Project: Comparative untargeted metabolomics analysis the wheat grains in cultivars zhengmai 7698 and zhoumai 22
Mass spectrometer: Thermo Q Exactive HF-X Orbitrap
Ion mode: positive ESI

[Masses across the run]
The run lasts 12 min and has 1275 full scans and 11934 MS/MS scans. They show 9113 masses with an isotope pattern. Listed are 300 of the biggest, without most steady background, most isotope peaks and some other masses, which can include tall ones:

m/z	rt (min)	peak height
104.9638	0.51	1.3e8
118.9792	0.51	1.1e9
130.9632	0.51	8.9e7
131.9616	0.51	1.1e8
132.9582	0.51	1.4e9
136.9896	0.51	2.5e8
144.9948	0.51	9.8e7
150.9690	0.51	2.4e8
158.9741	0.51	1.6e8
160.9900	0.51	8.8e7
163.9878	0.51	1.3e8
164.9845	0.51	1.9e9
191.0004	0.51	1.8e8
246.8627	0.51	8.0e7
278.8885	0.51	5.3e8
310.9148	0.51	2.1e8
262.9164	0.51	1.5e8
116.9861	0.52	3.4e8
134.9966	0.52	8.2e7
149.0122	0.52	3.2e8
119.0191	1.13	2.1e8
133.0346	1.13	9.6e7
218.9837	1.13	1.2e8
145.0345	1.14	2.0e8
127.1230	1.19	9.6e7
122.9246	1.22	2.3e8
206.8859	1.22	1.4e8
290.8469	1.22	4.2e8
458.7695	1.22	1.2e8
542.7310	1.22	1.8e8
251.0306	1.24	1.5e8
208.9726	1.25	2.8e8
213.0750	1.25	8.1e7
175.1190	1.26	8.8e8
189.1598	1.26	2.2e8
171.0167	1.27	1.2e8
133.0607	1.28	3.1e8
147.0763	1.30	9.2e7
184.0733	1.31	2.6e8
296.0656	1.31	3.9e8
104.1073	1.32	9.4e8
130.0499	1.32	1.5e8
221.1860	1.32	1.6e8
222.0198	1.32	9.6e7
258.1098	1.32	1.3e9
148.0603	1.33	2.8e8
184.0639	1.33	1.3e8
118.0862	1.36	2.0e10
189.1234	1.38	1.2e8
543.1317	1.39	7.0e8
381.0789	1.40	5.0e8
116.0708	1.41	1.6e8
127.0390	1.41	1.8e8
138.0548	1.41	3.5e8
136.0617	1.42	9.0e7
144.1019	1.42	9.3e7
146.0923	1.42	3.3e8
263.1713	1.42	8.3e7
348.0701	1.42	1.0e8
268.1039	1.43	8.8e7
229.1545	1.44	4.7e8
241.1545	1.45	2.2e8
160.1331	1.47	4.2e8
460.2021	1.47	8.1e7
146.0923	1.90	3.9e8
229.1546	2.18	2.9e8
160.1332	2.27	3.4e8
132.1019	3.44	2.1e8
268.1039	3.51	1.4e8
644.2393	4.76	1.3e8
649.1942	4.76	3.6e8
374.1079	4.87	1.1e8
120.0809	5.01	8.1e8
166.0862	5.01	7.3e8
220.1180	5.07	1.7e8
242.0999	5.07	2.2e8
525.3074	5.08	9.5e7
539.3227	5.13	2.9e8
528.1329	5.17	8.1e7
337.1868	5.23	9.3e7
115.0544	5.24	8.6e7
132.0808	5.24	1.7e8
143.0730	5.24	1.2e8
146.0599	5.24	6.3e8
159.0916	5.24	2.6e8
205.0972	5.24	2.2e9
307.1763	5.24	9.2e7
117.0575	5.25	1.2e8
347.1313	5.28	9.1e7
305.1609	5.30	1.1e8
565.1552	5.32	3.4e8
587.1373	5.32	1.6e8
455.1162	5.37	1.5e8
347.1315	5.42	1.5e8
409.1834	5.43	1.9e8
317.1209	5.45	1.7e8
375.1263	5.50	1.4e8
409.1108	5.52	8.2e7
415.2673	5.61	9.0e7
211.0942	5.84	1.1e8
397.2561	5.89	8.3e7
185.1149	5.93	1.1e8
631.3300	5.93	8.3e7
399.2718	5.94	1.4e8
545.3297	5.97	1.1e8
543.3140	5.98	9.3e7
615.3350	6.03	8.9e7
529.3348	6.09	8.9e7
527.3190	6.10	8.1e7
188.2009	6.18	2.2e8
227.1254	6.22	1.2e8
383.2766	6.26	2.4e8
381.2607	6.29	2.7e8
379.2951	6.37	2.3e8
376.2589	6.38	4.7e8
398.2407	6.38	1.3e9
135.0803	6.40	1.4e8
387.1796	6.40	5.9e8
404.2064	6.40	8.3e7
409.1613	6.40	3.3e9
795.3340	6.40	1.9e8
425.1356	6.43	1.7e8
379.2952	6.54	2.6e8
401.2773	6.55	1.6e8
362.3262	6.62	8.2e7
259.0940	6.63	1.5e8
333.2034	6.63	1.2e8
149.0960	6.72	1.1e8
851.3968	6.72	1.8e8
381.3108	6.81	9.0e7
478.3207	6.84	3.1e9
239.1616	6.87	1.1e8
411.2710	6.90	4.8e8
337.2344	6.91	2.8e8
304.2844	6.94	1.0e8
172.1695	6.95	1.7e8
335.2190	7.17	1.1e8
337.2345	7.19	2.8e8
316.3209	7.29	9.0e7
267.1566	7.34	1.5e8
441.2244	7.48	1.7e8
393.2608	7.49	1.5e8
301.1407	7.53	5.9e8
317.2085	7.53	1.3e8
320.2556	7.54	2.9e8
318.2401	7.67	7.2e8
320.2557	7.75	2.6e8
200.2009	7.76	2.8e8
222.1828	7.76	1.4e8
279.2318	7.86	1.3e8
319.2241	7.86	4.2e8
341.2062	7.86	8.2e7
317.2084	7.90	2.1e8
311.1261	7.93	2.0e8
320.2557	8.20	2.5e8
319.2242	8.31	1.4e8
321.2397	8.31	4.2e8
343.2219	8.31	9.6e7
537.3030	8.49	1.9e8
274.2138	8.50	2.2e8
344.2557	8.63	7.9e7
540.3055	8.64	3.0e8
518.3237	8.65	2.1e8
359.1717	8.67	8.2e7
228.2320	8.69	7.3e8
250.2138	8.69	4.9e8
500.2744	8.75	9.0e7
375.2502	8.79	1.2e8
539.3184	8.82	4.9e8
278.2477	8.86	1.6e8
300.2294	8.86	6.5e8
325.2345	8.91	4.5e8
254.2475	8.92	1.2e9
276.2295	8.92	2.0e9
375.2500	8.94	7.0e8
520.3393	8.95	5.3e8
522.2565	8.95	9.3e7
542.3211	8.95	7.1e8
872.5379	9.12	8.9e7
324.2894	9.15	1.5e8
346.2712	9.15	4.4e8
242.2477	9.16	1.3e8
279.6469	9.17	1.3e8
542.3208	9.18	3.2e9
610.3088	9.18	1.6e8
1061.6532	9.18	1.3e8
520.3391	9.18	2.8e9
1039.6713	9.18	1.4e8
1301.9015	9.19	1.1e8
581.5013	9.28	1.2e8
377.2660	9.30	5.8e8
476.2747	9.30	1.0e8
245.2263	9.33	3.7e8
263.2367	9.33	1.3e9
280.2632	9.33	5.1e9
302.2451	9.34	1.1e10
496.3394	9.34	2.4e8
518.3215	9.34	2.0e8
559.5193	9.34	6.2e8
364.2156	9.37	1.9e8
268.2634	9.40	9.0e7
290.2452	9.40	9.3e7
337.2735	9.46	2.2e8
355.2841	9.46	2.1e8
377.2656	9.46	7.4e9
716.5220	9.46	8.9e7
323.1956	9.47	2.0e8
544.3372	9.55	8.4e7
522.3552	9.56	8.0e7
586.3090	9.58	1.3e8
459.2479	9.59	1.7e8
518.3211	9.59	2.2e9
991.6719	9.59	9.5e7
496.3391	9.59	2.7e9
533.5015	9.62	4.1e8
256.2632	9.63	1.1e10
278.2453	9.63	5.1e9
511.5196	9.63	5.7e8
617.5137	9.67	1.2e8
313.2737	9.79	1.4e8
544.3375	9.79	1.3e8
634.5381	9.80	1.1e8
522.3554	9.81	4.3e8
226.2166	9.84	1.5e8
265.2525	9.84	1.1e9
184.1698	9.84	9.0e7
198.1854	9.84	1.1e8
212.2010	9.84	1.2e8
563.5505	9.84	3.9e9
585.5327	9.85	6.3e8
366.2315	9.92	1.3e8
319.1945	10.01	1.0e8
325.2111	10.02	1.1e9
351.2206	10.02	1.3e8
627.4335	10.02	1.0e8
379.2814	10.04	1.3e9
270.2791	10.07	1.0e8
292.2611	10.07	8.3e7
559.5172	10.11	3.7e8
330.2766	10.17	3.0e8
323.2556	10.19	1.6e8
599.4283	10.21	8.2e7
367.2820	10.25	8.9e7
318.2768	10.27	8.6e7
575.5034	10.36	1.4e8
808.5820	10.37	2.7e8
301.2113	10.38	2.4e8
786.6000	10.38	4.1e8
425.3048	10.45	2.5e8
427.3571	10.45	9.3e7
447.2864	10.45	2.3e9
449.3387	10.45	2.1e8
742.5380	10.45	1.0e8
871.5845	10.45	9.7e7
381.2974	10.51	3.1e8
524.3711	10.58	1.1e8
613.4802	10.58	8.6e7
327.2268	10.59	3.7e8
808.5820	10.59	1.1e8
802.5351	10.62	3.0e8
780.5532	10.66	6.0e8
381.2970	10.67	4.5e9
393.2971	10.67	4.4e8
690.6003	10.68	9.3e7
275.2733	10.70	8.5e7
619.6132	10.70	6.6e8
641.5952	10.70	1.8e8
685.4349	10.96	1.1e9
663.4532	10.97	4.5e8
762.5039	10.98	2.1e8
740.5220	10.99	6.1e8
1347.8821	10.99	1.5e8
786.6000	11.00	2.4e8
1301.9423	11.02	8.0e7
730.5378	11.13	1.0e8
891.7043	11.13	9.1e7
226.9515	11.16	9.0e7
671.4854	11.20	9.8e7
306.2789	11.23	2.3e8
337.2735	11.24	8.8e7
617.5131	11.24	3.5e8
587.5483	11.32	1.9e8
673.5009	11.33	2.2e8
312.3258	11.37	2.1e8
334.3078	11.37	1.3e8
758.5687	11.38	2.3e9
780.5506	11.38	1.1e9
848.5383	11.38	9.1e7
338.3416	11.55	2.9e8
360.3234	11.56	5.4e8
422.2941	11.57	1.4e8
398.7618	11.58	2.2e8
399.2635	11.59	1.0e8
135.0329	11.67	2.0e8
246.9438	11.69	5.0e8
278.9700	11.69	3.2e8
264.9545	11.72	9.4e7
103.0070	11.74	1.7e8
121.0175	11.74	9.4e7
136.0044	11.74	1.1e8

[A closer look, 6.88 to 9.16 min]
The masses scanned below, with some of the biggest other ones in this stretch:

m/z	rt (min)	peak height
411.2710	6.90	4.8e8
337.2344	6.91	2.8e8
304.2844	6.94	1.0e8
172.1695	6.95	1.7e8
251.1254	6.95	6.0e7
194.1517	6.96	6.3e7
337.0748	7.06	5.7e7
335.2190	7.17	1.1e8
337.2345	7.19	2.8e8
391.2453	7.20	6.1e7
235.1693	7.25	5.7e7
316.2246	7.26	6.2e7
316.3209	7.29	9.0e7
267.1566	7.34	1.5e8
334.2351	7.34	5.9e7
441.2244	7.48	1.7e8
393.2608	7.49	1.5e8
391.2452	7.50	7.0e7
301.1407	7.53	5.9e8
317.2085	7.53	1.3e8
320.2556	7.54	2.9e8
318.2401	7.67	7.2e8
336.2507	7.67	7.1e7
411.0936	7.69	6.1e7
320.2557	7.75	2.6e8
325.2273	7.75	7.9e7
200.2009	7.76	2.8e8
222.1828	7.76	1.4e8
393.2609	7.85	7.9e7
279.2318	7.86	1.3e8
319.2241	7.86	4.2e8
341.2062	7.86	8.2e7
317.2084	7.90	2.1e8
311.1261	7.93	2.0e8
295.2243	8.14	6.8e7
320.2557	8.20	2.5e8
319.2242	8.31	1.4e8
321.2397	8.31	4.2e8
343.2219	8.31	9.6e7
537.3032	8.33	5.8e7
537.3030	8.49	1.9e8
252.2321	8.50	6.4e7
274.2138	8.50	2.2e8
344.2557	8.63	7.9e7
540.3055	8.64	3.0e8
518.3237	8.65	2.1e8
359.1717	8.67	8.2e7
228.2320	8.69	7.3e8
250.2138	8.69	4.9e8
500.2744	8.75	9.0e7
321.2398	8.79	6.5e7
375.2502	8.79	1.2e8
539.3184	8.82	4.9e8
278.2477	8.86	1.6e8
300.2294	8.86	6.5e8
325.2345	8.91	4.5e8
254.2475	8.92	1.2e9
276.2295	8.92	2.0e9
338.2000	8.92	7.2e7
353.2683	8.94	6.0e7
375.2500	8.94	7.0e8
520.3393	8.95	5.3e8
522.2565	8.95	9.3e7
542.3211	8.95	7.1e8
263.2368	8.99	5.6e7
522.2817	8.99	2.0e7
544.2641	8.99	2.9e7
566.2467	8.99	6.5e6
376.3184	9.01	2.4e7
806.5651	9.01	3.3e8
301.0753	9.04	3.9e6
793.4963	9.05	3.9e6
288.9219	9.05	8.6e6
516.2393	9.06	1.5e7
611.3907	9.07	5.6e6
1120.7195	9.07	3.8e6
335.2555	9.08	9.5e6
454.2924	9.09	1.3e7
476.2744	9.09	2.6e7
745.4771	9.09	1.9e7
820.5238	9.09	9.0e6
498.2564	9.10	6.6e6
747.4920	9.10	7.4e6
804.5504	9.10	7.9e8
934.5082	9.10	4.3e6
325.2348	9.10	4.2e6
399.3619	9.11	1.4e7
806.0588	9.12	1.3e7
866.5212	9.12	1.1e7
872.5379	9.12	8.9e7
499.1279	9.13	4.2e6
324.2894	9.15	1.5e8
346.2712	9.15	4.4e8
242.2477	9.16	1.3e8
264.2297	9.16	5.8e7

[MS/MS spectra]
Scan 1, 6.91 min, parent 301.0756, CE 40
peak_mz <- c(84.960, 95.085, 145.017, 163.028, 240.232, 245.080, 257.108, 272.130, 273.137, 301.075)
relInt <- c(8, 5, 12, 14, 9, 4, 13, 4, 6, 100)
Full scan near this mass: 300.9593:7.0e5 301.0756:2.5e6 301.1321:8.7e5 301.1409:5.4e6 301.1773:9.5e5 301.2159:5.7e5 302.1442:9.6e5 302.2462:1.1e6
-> Ion formula probably C18H15NaOP+. This ion alone may not settle the call. The spectrum may be mixed.

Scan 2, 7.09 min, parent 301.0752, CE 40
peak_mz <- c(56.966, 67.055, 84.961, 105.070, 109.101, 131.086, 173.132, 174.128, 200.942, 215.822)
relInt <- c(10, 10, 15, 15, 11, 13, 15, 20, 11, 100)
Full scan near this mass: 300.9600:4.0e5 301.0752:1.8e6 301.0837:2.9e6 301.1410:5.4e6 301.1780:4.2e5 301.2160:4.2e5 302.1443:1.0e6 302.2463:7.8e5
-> By mass alone: 131.086 C10H11+, 109.101 C8H13+, 105.070 C8H9+. The spectrum may be mixed.

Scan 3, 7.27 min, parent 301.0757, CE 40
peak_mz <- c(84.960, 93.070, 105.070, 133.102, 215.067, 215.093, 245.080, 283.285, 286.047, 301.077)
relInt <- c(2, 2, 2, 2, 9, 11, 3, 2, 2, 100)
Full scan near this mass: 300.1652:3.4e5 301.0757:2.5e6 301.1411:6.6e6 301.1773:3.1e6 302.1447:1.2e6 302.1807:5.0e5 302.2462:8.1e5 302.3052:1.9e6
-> By mass alone: 133.102 C10H13+, 105.070 C8H9+, 93.070 C7H9+. The spectrum may be mixed.

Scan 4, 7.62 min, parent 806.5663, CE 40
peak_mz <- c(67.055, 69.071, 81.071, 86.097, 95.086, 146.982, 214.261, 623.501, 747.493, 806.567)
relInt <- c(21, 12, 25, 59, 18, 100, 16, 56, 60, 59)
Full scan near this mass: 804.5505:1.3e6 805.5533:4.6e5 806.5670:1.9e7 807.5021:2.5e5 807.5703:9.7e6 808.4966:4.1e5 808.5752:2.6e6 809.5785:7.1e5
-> Ion formula probably C44H82NNaO8P+. Estimated probability 0.88.
Peaks:
- 67.055 C5H7+
- 69.071 C5H9+
- 81.071 C6H9+
- 86.097 C5H12N+
- 95.086 C7H11+
- 146.982 C2H5NaO4P+
- 747.493 C41H73NaO8P+ (loss of C3H9N)
- 806.567 precursor

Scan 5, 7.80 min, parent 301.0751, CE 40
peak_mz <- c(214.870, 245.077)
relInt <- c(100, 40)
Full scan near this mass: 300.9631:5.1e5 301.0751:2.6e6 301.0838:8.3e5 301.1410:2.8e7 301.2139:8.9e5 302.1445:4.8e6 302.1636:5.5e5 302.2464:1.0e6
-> Ion formula probably C18H15NaOP+. This ion alone may not settle the call. The spectrum may be mixed.

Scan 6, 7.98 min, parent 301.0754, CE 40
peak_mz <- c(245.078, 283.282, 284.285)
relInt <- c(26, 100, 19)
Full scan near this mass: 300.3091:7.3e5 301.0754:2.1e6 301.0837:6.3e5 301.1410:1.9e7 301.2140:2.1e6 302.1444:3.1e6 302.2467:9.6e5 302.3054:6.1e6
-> Ion formula probably C18H15NaOP+. This ion alone may not settle the call. The spectrum may be mixed.

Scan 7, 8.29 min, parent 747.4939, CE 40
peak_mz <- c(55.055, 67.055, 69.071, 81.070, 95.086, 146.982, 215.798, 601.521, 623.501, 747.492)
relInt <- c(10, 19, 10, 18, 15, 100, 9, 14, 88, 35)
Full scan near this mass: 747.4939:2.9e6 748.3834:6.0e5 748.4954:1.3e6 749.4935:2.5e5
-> This mass peaks at the same time as that of scan 4, whose fragments include this mass, so it may be a piece formed before the scan. From this scan alone: By mass alone: 95.086 C7H11+, 81.070 C6H9+, 69.071 C5H9+, 67.055 C5H7+. Tentative formulas, best first: C41H73NaO8P+, score 0.47.

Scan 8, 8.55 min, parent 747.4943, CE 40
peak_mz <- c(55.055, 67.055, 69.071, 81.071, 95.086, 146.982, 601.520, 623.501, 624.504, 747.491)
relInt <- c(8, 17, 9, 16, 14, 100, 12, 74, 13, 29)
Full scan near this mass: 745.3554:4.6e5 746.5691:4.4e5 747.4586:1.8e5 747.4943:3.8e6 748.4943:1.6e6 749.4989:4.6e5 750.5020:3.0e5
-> This mass peaks at the same time as that of scan 4, whose fragments include this mass, so it may be a piece broken off in the ion source. Without that clue: By mass alone: 95.086 C7H11+, 81.071 C6H9+, 69.071 C5H9+, 67.055 C5H7+, 55.055 C4H7+. Tentative formulas, best first: C41H73NaO8P+, score 0.40.

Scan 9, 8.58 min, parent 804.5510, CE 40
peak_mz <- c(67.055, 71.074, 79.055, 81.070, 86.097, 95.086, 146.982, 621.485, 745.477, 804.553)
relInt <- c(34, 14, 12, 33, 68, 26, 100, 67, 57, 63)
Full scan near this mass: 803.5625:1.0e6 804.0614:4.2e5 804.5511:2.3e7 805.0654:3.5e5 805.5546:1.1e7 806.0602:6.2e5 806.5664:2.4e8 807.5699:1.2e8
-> Composition C44H80NNaO8P+; not identified further. Estimated probability 1.00.
Peaks:
- 67.055 C5H7+
- 79.055 C6H7+
- 81.070 C6H9+
- 86.097 C5H12N+
- 95.086 C7H11+
- 146.982 C2H5NaO4P+
- 745.477 C41H71NaO8P+ (loss of C3H9N)
- 804.553 precursor

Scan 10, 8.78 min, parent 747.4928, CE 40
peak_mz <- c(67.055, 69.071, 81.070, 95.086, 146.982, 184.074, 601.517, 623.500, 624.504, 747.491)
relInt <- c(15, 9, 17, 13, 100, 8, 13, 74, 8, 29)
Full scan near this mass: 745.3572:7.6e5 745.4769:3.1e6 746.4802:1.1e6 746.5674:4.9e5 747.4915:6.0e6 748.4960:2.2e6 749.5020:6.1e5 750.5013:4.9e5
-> This mass peaks at the same time as that of scan 4, whose fragments include this mass, so it may be a piece broken off in the ion source. Without that clue: By mass alone: 95.086 C7H11+, 81.070 C6H9+, 69.071 C5H9+, 67.055 C5H7+.

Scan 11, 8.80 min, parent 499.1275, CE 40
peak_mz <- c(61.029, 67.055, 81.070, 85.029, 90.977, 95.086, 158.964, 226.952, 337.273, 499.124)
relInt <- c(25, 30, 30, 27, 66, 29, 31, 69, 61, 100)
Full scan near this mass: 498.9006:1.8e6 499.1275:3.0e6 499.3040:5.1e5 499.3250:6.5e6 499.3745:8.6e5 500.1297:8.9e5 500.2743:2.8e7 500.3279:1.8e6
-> By mass alone: 95.086 C7H11+, 85.029 C4H5O2+, 81.070 C6H9+, 67.055 C5H7+, 61.029 C2H5O2+. The spectrum may be mixed.

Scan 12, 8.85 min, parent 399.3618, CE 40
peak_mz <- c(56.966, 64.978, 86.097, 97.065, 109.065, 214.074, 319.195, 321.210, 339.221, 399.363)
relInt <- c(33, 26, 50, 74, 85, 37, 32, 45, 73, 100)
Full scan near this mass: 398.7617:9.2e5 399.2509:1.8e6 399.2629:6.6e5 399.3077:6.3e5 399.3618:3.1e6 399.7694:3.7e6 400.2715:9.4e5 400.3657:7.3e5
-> By mass alone: 109.065 C7H9O+, 97.065 C6H9O+, 86.097 C5H12N+. The spectrum may be mixed.

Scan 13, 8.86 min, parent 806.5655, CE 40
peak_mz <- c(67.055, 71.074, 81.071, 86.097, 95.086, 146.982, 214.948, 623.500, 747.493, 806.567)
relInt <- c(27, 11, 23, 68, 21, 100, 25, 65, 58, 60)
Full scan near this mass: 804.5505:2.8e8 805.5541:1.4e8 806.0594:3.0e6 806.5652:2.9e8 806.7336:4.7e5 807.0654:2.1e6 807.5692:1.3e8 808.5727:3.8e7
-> Ion C44H82NNaO8P+, likely [M+Na]+ of C44H82NO8P; structure open. Estimated probability 0.82. Likely class: Glycerophospholipids.
Peaks:
- 67.055 C5H7+
- 81.071 C6H9+
- 86.097 C5H12N+
- 95.086 C7H11+
- 146.982 C2H5NaO4P+
- 747.493 C41H73NaO8P+ (loss of C3H9N)
- 806.567 precursor

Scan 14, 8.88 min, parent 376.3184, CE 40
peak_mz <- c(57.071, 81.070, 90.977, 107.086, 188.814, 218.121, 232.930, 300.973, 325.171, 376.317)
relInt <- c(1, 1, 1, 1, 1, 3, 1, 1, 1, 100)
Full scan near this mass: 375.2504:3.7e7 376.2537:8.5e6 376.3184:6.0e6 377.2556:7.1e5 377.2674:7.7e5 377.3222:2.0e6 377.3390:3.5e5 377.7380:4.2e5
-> By mass alone: 107.086 C8H11+, 81.070 C6H9+. The spectrum may be mixed.

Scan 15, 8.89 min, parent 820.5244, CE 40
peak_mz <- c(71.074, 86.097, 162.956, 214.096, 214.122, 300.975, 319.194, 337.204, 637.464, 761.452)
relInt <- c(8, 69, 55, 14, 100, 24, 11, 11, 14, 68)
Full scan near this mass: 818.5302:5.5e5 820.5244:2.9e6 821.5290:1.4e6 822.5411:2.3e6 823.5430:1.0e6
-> Ion formula probably C42H81KNNaO8P+. This ion alone may not settle the call. Estimated probability 0.64.
Peaks:
- 86.097 C5H12N+
- 319.194 C22H25NO+•
- 337.204 C22H27NO2+•
- 761.452 C39H72KNaO8P+ (loss of C3H9N)

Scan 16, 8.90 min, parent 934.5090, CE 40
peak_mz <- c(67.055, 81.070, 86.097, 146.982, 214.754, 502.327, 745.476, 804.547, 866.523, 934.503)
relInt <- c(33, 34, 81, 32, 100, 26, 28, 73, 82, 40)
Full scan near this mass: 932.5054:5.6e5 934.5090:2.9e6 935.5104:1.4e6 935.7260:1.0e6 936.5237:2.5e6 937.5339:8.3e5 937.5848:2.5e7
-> By mass alone: 86.097 C5H12N+, 81.070 C6H9+, 67.055 C5H7+.

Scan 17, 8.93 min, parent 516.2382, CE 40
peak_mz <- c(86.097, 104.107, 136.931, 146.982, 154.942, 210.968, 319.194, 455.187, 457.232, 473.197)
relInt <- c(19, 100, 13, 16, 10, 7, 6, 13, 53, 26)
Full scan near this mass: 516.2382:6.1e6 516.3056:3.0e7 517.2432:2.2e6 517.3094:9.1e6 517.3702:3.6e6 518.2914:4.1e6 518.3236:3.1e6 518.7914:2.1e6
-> By mass alone: 104.107 C5H14NO+, 86.097 C5H12N+. The spectrum may be mixed.

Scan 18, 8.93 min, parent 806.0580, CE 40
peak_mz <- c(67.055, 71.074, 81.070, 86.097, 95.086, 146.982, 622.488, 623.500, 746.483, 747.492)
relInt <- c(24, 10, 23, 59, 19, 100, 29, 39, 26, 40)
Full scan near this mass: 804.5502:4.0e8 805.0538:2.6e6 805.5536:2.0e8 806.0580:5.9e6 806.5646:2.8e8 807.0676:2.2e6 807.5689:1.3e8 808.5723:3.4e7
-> By mass alone: 95.086 C7H11+, 86.097 C5H12N+, 81.070 C6H9+, 67.055 C5H7+. The spectrum may be mixed.

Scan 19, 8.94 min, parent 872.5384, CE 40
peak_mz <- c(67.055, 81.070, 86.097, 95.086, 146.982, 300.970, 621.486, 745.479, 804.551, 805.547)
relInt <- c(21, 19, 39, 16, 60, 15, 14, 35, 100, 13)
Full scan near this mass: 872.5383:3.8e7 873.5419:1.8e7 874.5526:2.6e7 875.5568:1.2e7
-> By mass alone: 95.086 C7H11+, 86.097 C5H12N+, 81.070 C6H9+, 67.055 C5H7+.

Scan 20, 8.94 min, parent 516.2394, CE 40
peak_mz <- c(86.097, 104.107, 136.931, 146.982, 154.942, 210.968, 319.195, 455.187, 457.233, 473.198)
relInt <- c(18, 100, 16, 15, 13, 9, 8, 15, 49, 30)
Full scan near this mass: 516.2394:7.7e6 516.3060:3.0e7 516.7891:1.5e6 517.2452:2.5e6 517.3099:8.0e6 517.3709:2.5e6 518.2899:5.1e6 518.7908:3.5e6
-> By mass alone: 104.107 C5H14NO+, 86.097 C5H12N+. The spectrum may be mixed.

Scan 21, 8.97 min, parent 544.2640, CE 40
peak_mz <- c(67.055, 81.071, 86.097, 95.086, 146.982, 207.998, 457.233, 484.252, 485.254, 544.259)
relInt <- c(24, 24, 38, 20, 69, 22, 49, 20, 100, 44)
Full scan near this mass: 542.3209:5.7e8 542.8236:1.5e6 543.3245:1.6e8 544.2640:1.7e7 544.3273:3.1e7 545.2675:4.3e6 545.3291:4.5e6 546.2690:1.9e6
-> A weak lead: LPS 18:2, C24H44NO9P, [M+Na]+. Estimated probability 0.67. The spectrum may be mixed.
Peaks:
- 67.055 C5H7+
- 81.071 C6H9+
- 86.097 C5H12N+
- 95.086 C7H11+
- 146.982 C2H5NaO4P+
- 207.998 C3H8NNaO6P+
- 457.233 C21H39NaO7P+ (loss of C3H5NO2)

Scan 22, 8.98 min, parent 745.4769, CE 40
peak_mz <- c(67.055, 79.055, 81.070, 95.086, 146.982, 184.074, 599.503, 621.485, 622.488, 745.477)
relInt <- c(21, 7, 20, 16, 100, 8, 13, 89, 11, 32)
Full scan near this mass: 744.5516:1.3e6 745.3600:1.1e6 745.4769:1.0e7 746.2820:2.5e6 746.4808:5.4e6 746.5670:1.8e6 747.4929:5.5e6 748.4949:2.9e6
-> This mass peaks at the same time as that of scan 9, which has this ion among its fragments, so it may be a piece broken off in the ion source. Without that clue: By mass alone: 95.086 C7H11+, 81.070 C6H9+, 79.055 C6H7+, 67.055 C5H7+. Tentative formulas, best first: C41H71NaO8P+, score 0.11.

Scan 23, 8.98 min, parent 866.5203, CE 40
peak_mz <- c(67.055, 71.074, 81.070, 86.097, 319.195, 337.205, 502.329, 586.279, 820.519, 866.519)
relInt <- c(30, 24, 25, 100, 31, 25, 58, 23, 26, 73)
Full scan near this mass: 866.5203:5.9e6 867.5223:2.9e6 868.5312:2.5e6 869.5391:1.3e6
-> Neutral losses: CH2O2 to 820.519. By mass alone: 86.097 C5H12N+, 81.070 C6H9+, 67.055 C5H7+.

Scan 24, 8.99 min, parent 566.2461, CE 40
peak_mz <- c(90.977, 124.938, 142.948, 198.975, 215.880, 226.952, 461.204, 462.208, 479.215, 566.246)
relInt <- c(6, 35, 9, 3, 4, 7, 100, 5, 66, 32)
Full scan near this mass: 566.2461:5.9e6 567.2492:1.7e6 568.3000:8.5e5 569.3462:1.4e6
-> Comes out with scan 21, and together they fit one molecule, C24H44NO9P, as [M+Na]+ there and [M+2Na-H]+ here. From this scan alone: Ion formula probably C28H35F3N3O6+. This spectrum alone may not be enough to confirm it. Estimated probability 0.55.
Peaks:
- 479.215 C28H29F2N2O3+
- 566.246 precursor

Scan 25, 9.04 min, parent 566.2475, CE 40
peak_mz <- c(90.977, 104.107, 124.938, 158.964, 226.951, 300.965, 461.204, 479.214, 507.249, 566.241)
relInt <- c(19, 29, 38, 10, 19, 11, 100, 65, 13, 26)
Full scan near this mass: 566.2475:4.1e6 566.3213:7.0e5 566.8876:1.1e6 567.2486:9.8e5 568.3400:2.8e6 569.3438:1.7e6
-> Elutes with scan 21, and the two masses fit one molecule, C24H44NO9P, as [M+Na]+ there and [M+2Na-H]+ here. Going by this scan only: Ion formula probably C28H35F3N3O6+. This spectrum alone may not be enough to confirm it. Estimated probability 0.72.
Peaks:
- 104.107 C5H14NO+
- 479.214 C28H29F2N2O3+
- 507.249 C27H34F3N2O4+ (loss of CHNO2)

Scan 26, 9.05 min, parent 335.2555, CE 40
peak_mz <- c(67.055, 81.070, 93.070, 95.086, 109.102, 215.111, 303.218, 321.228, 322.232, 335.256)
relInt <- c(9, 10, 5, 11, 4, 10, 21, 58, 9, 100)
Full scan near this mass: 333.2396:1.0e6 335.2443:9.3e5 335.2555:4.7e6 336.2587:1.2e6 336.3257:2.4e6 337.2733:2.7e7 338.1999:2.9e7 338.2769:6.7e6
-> Composition C19H36NaO3+; not identified further. This ion alone may not settle the call.

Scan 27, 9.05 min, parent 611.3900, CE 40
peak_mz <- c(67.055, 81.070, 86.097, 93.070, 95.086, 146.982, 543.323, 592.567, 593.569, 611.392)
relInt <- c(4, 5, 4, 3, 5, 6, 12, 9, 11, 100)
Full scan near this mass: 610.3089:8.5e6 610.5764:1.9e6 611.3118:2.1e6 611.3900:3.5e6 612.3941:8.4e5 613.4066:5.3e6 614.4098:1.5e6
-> By mass alone: 95.086 C7H11+, 93.070 C7H9+, 86.097 C5H12N+, 81.070 C6H9+, 67.055 C5H7+.

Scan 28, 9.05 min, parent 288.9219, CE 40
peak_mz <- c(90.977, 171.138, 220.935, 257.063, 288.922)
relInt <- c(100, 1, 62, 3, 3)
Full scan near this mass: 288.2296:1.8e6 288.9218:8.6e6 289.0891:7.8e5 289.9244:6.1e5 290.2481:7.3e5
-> Reads as inorganic or metal-containing ion. Estimated probability 0.65.

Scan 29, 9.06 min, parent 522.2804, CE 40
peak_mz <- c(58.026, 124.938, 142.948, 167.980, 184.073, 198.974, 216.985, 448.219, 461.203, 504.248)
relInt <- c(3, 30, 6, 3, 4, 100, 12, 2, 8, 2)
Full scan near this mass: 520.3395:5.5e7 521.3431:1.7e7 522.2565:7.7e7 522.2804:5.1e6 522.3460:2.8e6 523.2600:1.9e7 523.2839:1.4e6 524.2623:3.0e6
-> Comes out with scan 21, and the two masses fit one molecule, C24H44NO9P, as [M+Na]+ there and [M+H]+ here. From this scan alone: Ion formula probably C22H46NNaO9P+. This ion alone may not settle the call. The spectrum may be mixed.

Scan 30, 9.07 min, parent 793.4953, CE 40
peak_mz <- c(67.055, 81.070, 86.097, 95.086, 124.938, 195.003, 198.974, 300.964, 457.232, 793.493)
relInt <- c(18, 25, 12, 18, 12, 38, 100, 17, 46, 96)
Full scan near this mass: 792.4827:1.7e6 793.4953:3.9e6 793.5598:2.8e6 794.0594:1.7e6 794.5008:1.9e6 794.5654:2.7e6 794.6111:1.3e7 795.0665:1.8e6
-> By mass alone: 95.086 C7H11+, 86.097 C5H12N+, 81.070 C6H9+, 67.055 C5H7+. The spectrum may be mixed.

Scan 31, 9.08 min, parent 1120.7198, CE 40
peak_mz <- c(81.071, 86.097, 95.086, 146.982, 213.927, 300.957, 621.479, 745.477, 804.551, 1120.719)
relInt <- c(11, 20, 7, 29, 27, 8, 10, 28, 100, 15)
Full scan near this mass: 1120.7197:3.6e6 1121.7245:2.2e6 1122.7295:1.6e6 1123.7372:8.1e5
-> By mass alone: 95.086 C7H11+, 86.097 C5H12N+, 81.071 C6H9+.

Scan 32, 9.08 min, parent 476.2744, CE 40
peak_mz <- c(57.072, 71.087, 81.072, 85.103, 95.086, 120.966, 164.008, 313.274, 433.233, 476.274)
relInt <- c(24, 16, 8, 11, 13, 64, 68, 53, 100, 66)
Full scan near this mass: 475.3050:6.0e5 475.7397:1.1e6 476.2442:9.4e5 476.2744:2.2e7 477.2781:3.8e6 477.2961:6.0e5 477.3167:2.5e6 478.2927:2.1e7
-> A weak lead: LPE 16:0, C21H44NO7P, [M+Na]+. This ion alone may not settle the call. Estimated probability 0.63.
Peaks:
- 95.086 C7H11+
- 164.008 C2H8NNaO4P+
- 313.274 C19H37O3+
- 433.233 C19H39NaO7P+ (loss of C2H5N)
- 476.274 precursor

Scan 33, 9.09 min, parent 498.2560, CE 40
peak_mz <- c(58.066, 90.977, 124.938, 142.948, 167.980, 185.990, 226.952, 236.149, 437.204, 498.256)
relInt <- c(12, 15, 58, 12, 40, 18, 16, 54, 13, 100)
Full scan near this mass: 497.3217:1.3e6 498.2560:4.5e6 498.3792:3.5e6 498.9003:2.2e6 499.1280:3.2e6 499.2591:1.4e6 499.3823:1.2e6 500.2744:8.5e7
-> By mass alone: 58.066 C3H8N+. The spectrum may be mixed.

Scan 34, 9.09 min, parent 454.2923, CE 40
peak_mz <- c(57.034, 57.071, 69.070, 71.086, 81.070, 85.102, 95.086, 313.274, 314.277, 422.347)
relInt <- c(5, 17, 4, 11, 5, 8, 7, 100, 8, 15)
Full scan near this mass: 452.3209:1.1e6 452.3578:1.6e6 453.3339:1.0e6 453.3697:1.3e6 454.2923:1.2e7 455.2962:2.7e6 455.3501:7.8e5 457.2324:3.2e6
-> Elutes with scan 32, and the two masses fit one molecule, C21H44NO7P, as [M+Na]+ there and [M+H]+ here. Fragments are those of a lysophosphatidylethanolamine. Mass fits LPE 16:0, C21H44NO7P, as [M+H]+.
Peaks:
- 57.034 C3H5O+
- 57.071 C4H9+
- 71.086 C5H11+
- 81.070 C6H9+
- 85.102 C6H13+
- 95.086 C7H11+
- 313.274 C19H37O3+

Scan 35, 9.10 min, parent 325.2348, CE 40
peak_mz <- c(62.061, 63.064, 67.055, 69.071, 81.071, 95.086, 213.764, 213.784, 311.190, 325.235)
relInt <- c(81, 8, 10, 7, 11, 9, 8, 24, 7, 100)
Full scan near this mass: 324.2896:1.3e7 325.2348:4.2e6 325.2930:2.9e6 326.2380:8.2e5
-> Composition C17H34NaO4+; not identified further. This ion alone may not settle the call.

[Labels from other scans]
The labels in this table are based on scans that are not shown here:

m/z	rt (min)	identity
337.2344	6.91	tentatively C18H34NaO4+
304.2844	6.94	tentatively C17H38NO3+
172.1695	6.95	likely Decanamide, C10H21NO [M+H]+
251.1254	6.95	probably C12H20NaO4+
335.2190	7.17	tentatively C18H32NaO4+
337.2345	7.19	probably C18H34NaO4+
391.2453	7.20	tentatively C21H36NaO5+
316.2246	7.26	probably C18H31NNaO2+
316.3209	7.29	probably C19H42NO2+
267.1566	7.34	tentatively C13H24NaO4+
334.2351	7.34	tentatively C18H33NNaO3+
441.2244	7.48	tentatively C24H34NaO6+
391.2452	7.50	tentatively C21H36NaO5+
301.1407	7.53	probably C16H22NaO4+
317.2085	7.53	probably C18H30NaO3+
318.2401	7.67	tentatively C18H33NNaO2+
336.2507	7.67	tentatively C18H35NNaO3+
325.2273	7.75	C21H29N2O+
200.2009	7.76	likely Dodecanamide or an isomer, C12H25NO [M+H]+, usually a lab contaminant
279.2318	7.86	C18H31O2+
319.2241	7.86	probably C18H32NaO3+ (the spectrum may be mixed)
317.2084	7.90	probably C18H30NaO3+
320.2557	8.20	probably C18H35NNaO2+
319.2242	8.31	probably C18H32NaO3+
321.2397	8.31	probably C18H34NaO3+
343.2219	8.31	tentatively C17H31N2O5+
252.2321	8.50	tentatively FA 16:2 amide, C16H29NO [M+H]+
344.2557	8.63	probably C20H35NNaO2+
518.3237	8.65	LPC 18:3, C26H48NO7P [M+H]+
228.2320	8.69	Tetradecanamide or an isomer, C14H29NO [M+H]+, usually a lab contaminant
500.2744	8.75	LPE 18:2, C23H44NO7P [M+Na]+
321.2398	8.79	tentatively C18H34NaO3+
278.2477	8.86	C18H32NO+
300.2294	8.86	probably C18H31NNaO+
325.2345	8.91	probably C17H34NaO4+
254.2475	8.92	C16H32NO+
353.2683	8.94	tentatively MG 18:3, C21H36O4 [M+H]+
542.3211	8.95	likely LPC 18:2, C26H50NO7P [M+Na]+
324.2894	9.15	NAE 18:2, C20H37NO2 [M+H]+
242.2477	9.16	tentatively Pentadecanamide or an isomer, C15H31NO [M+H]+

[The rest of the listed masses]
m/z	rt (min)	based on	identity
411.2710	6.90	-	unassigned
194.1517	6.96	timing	probably [M+Na]+ of the molecule that gives 172.1695 (likely Decanamide)
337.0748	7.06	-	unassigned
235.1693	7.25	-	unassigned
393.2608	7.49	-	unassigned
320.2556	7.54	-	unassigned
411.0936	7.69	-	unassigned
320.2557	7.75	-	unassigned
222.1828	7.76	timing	probably [M+Na]+ of the molecule that gives 200.2009 (likely Dodecanamide or an isomer), usually a lab contaminant
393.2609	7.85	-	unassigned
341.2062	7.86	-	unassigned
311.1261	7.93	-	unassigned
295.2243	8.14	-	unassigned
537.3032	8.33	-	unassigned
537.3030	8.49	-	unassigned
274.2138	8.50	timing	probably [M+Na]+ of the molecule that gives 252.2321 (tentatively FA 16:2 amide)
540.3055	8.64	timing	probably [M+Na]+ of the molecule that gives 518.3237 (LPC 18:3)
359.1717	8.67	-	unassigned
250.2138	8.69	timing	probably [M+Na]+ of the molecule that gives 228.2320 (Tetradecanamide or an isomer), usually a lab contaminant
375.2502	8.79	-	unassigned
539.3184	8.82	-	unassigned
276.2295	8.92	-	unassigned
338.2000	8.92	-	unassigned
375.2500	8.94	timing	probably [M+Na]+ of the molecule that gives 353.2683 (tentatively MG 18:3)
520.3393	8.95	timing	probably [M+H]+ of the molecule that gives 542.3211 (likely LPC 18:2)
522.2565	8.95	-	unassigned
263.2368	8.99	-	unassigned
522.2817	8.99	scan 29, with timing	tentatively C22H46NNaO9P+ (the spectrum may be mixed), though it may just be [M+H]+ of the molecule that gives 544.2641 (tentatively LPS 18:2)
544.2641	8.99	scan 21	tentatively LPS 18:2, C24H44NO9P [M+Na]+ (the spectrum may be mixed)
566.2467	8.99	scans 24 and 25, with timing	tentatively C28H35F3N3O6+, though it may just be [M+2Na-H]+ of the molecule that gives 544.2641 (tentatively LPS 18:2)
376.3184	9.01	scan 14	unassigned
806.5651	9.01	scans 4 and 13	probably C44H82NO8P [M+Na]+
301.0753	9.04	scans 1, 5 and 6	tentatively C18H15NaOP+ (the spectrum may be mixed)
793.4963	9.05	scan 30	unassigned
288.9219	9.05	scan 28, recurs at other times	probably an inorganic or metal-containing ion (perhaps background, or a peak's tail)
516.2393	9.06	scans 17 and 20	unassigned
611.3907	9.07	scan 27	unassigned
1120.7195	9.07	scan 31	unassigned
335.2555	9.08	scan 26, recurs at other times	probably C19H36NaO3+ (perhaps background, or a peak's tail)
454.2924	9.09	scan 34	LPE 16:0, C21H44NO7P [M+H]+
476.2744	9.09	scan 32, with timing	probably [M+Na]+ of the molecule that gives 454.2924 (LPE 16:0)
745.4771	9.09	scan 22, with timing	probably an in-source fragment of the molecule that gives 804.5504 (C44H80NNaO8P+)
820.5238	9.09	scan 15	tentatively C42H81KNNaO8P+
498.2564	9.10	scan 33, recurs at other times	unassigned (perhaps background, or a peak's tail)
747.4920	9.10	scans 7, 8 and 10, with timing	probably an in-source fragment of the molecule that gives 806.5651 (C44H82NO8P)
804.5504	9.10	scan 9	C44H80NNaO8P+
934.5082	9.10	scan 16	unassigned
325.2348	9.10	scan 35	probably C17H34NaO4+
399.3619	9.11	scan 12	unassigned
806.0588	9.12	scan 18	unassigned
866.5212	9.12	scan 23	unassigned
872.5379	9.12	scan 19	unassigned
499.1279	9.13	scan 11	unassigned
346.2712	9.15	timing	probably [M+Na]+ of the molecule that gives 324.2894 (NAE 18:2)
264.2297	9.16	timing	probably [M+Na]+ of the molecule that gives 242.2477 (tentatively Pentadecanamide or an isomer)

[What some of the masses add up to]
- At 6.95 min, 2 masses probably come from one molecule, likely Decanamide (C10H21NO): 172.1695 [M+H]+ and 194.1517 [M+Na]+.
- At 7.76 min, 2 masses probably come from one molecule, likely Dodecanamide or an isomer (C12H25NO), usually a lab contaminant: 200.2009 [M+H]+ and 222.1828 [M+Na]+.
- At 8.50 min, 2 masses probably come from one molecule, tentatively FA 16:2 amide (C16H29NO): 252.2321 [M+H]+ and 274.2138 [M+Na]+.
- At 8.65 min, 2 masses probably come from one molecule, LPC 18:3 (C26H48NO7P): 518.3237 [M+H]+ and 540.3055 [M+Na]+.
- At 8.69 min, 2 masses probably come from one molecule, Tetradecanamide or an isomer (C14H29NO), usually a lab contaminant: 228.2320 [M+H]+ and 250.2138 [M+Na]+.
- At 8.94 min, 2 masses probably come from one molecule, tentatively MG 18:3 (C21H36O4): 353.2683 [M+H]+ and 375.2500 [M+Na]+.
- At 8.95 min, 2 masses probably come from one molecule, likely LPC 18:2 (C26H50NO7P): 542.3211 [M+Na]+ and 520.3393 [M+H]+.
- At 9.01 min, 2 masses probably come from one molecule, C44H82NO8P: 806.5651 [M+Na]+ and 747.4920 fragment.
- At 9.09 min, 2 masses probably come from one molecule, LPE 16:0 (C21H44NO7P): 454.2924 [M+H]+ and 476.2744 [M+Na]+.
- At 9.15 min, 2 masses probably come from one molecule, NAE 18:2 (C20H37NO2): 324.2894 [M+H]+ and 346.2712 [M+Na]+.
- At 9.16 min, 2 masses probably come from one molecule, tentatively Pentadecanamide or an isomer (C15H31NO): 242.2477 [M+H]+ and 264.2297 [M+Na]+.